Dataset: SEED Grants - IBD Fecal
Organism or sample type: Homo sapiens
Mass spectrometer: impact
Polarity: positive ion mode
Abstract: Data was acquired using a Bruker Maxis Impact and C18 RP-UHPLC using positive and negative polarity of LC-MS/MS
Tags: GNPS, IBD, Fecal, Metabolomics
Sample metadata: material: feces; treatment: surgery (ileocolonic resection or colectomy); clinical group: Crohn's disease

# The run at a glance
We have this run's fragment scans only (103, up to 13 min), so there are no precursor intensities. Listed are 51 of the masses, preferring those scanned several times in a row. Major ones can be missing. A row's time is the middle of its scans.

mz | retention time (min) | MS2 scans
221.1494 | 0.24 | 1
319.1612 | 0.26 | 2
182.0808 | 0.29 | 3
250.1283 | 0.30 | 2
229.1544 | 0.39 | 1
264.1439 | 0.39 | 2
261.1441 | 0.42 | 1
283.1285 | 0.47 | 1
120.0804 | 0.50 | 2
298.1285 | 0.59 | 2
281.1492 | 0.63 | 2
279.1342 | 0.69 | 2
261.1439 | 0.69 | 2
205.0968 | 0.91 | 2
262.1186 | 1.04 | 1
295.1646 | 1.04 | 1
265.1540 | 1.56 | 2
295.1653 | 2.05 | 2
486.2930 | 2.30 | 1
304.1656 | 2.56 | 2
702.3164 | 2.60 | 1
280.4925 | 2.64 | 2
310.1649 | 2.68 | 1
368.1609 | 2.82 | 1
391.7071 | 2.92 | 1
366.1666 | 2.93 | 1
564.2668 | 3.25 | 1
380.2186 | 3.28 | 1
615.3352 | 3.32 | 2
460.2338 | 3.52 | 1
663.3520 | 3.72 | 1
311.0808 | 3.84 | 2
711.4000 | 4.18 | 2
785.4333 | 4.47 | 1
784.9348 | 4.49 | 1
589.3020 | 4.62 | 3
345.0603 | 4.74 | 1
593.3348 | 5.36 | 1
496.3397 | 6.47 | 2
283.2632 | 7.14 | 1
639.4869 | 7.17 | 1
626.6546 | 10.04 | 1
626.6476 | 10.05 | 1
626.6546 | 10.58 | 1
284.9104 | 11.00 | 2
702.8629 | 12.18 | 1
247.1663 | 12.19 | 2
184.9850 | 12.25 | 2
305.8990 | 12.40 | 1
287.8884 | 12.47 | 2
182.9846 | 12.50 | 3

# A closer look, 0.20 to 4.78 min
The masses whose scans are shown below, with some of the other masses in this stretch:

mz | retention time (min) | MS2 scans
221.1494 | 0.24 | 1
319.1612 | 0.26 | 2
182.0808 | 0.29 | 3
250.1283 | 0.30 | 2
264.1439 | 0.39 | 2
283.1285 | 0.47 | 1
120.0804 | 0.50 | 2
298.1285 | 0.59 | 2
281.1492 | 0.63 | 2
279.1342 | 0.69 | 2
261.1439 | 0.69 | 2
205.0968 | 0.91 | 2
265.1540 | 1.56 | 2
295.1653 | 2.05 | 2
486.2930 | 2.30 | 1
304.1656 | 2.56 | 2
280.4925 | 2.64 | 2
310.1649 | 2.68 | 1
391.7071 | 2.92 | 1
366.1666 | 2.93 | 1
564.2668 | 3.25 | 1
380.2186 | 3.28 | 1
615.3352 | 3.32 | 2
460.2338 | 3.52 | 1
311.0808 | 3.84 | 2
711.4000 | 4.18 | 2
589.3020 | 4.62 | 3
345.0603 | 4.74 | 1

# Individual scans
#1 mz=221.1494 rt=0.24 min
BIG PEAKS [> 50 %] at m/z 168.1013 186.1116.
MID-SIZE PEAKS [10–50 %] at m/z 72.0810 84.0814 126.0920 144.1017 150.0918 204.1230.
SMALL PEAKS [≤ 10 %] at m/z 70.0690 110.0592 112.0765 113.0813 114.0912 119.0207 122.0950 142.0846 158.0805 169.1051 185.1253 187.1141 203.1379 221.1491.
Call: Likely formula C9H20N2O4 ([M+H]+, ion C9H21N2O4+). (p = 0.94).
Possible structures for C9H20N2O4 [M+H]+ (probability): NCCCCNCC(=O)C(O)C(O)CO (in silico) 0.18; other 0.82
Peak formulas, by exact mass: 221.1491: C9H21N2O4+ (precursor); 204.1230: C9H18NO4+ loss of NH3; 186.1116: C9H16NO3+ loss of H2O + NH3; 168.1013: C9H14NO2+ loss of 2 H2O + NH3; 150.0918: C9H12NO+; 144.1017: C7H14NO2+ loss of C2H7NO2; 114.0912: C6H12NO+; 110.0592: C6H8NO+; 84.0814: C5H10N+; 72.0810: C4H10N+

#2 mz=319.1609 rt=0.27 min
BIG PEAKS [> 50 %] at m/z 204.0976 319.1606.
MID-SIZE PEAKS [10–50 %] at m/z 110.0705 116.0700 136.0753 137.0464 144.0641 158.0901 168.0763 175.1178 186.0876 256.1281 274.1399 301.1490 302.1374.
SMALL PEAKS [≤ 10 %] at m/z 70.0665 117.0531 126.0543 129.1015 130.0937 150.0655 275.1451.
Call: Likely formula C12H22N4O6 ([M+H]+, ion C12H23N4O6+). (p = 0.86).
Possible structures for C12H22N4O6 [M+H]+ (probability): Imidazolone A, NC(CCCN=C1NC(=O)C(CC(O)C(O)CO)N1)C(=O)O 0.42; NC1=NC(CC(O)C(O)CO)C(=O)N1CCCC(N)C(=O)O 0.13; N=C1NC(=O)C(CC(O)C(O)CO)N1CCCC(N)C(=O)O 0.05; CC1(O)NC(=NCCCC(N)C(=O)O)NC(C)(C(=O)O)C1O 0.05; other 0.35
Peak formulas, by exact mass: 319.1606: C12H23N4O6+ (precursor); 301.1490: C12H21N4O5+ loss of H2O; 274.1399: C11H20N3O5+ loss of CH3NO; 256.1281: C11H18N3O4+ loss of CH5NO2; 204.0976: C7H14N3O4+; 175.1178: C6H15N4O2+; 168.0763: C7H10N3O2+; 150.0655: C7H8N3O+; 144.0641: C6H10NO3+; 137.0464: C7H7NO2+•; 136.0753: C8H10NO+; 129.1015: C6H13N2O+; 126.0543: C6H8NO2+; 116.0700: C5H10NO2+; 110.0705: C5H8N3+

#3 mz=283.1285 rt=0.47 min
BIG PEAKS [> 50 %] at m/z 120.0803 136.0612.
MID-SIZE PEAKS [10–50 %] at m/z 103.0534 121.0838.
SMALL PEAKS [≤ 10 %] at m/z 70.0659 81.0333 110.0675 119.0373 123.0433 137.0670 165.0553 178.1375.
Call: Ion formula probably C13H19N2O5+. Another ion of the same compound would help confirm this. (p = 0.76).
Peak formulas, by exact mass: 120.0803: C8H10N+; 103.0534: C8H7+

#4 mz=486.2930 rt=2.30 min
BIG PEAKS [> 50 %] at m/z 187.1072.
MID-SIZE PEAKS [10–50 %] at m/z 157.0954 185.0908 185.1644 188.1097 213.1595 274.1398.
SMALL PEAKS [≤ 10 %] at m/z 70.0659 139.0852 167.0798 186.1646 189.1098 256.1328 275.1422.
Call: Likely formula C22H39N5O7 ([M+H]+, ion C22H40N5O7+). (p = 0.98).
Possible structures for C22H39N5O7 [M+H]+ (probability): CC(C)CC(NC(=O)C(N)C(C)C)C(=O)NC(CO)C(=O)N1CCCC1C(=O)NC(C)C(=O)O 0.11; CCC(C)C(NC(=O)C(N)C(C)C)C(=O)NC(CO)C(=O)N1CCCC1C(=O)NC(C)C(=O)O (in silico) 0.03; other 0.86
Peak formulas, by exact mass: 213.1595: C11H21N2O2+; 187.1072: C8H15N2O3+; 185.1644: C10H21N2O+; 185.0908: C8H13N2O3+

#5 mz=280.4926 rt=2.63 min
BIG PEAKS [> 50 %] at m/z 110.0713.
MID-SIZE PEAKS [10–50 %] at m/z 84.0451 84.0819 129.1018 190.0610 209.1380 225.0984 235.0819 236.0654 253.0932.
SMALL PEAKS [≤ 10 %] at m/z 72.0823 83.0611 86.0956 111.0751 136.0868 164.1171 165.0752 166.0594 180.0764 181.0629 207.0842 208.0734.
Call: Formula: undetermined. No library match.

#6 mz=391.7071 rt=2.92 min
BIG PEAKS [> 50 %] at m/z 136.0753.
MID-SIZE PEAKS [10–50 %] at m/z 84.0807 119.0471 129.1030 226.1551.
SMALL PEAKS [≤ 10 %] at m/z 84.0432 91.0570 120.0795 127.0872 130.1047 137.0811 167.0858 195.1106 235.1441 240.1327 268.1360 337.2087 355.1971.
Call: By mass alone: 136.0753 C8H10NO+, 120.0795 C8H10N+, 84.0807 C5H10N+. Often a marker: 136.0753 (tyrosine immonium), 84.0807 (lysine or pipecolate immonium); isomers are possible. Formula: undetermined. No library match.

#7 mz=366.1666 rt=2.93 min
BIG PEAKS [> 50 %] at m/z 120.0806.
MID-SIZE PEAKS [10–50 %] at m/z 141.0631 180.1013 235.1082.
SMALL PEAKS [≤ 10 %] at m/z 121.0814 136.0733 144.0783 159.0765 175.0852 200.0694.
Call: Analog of 3-amino-4-((1-methoxy-1-oxo-3-phenylpropan-2-yl)amino)-2-oxobutanoic acid (COC(=O)C(Cc1ccccc1)NCC(N)C(=O)C(=O)O); mass difference +71.0371, +C3H5NO. 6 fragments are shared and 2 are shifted. That gives C17H23N3O6 ([M+H]+). The link is tentative.
Peak formulas, by exact mass: 200.0694: C12H10NO2+; 180.1013: C10H14NO2+; 175.0852: C10H11N2O+; 159.0765: C6H11N2O3+; 120.0806: C8H10N+

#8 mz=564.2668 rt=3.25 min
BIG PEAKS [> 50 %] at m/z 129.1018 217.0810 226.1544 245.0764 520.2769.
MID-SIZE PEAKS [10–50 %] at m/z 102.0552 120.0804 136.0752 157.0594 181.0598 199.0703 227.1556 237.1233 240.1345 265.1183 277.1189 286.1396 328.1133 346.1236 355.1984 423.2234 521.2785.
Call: Losses from the precursor: CO2 to 520.2769. By mass alone: 157.0594 C6H9N2O3+, 136.0752 C8H10NO+, 129.1018 C6H13N2O+, 120.0804 C8H10N+, 102.0552 C4H8NO2+. Often a marker: 136.0752 (tyrosine immonium); isomers are possible. Formula: undetermined. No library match.

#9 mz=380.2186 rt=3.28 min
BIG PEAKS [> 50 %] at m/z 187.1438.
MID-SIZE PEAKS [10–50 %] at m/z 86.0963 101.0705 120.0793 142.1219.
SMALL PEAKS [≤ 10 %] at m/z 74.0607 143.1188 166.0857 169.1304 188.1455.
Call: Likely formula C19H29N3O5 ([M+H]+, ion C19H30N3O5+). (p = 0.99).
Possible structures for C19H29N3O5 [M+H]+ (probability): Thr-Ile-Phe, CCC(C)C(NC(=O)C(N)C(C)O)C(=O)NC(Cc1ccccc1)C(=O)O 0.44; Thr-Leu-Phe, CC(C)CC(NC(=O)C(N)C(C)O)C(=O)NC(Cc1ccccc1)C(=O)O 0.07; other 0.49
Peak formulas, by exact mass: 187.1438: C9H19N2O2+; 166.0857: C9H12NO2+; 142.1219: C8H16NO+; 120.0793: C8H10N+; 101.0705: C4H9N2O+; 86.0963: C5H12N+

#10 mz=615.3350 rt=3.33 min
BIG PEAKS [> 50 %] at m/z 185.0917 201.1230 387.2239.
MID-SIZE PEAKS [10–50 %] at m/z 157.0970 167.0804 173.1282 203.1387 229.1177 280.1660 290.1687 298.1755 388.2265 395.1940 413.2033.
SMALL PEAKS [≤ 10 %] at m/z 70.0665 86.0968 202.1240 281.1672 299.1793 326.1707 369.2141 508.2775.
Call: Likely formula C27H46N6O10 ([M+H]+, ion C27H47N6O10+). (p = 0.95). Class: Polypeptides.
Peak formulas, by exact mass: 395.1940: C20H29NO7+•; 326.1707: C15H24N3O5+; 298.1755: C14H24N3O4+; 203.1387: C9H19N2O3+; 201.1230: C9H17N2O3+; 185.0917: C8H13N2O3+; 173.1282: C8H17N2O2+; 167.0804: C8H11N2O2+; 157.0970: C7H13N2O2+; 86.0968: C5H12N+

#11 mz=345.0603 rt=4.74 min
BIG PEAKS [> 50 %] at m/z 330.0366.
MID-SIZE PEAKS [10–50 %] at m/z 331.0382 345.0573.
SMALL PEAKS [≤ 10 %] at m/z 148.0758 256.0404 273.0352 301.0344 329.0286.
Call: Likely formula C17H12O8 ([M+H]+, ion C17H13O8+). (p = 0.96). Class: Flavonoids.
Peak formulas, by exact mass: 345.0573: C17H13O8+ (precursor); 330.0366: C16H10O8+•; 329.0286: C16H9O8+ loss of CH4; 301.0344: C15H9O7+ loss of C2H4O

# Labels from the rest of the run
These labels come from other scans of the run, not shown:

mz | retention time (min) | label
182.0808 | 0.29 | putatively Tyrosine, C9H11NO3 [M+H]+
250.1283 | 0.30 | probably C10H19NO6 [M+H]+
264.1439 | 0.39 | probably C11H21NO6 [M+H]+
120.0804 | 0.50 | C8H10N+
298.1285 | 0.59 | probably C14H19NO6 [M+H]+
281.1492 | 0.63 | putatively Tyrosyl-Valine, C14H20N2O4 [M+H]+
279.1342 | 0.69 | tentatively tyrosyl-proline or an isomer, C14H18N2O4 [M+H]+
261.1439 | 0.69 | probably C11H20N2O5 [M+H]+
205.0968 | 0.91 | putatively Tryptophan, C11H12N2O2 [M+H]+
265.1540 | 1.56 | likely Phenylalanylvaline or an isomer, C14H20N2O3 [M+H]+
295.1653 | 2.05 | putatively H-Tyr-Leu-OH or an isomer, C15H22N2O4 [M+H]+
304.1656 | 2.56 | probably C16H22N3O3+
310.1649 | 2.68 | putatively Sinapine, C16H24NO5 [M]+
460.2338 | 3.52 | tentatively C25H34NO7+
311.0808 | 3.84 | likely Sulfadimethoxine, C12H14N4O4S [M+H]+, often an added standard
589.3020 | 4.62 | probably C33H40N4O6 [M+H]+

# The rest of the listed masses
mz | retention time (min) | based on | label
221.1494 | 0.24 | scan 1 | probably C9H20N2O4 [M+H]+
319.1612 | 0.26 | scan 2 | probably C12H22N4O6 [M+H]+
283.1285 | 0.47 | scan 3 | tentatively C13H19N2O5+
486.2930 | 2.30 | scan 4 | probably C22H39N5O7 [M+H]+
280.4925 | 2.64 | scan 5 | no label
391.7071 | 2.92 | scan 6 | no label
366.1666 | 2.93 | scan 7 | probably C17H23N3O6 [M+H]+
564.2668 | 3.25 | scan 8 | no label
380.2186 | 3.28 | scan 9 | probably C19H29N3O5 [M+H]+
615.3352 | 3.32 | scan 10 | probably C27H46N6O10 [M+H]+
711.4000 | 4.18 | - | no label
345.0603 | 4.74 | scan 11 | probably C17H12O8 [M+H]+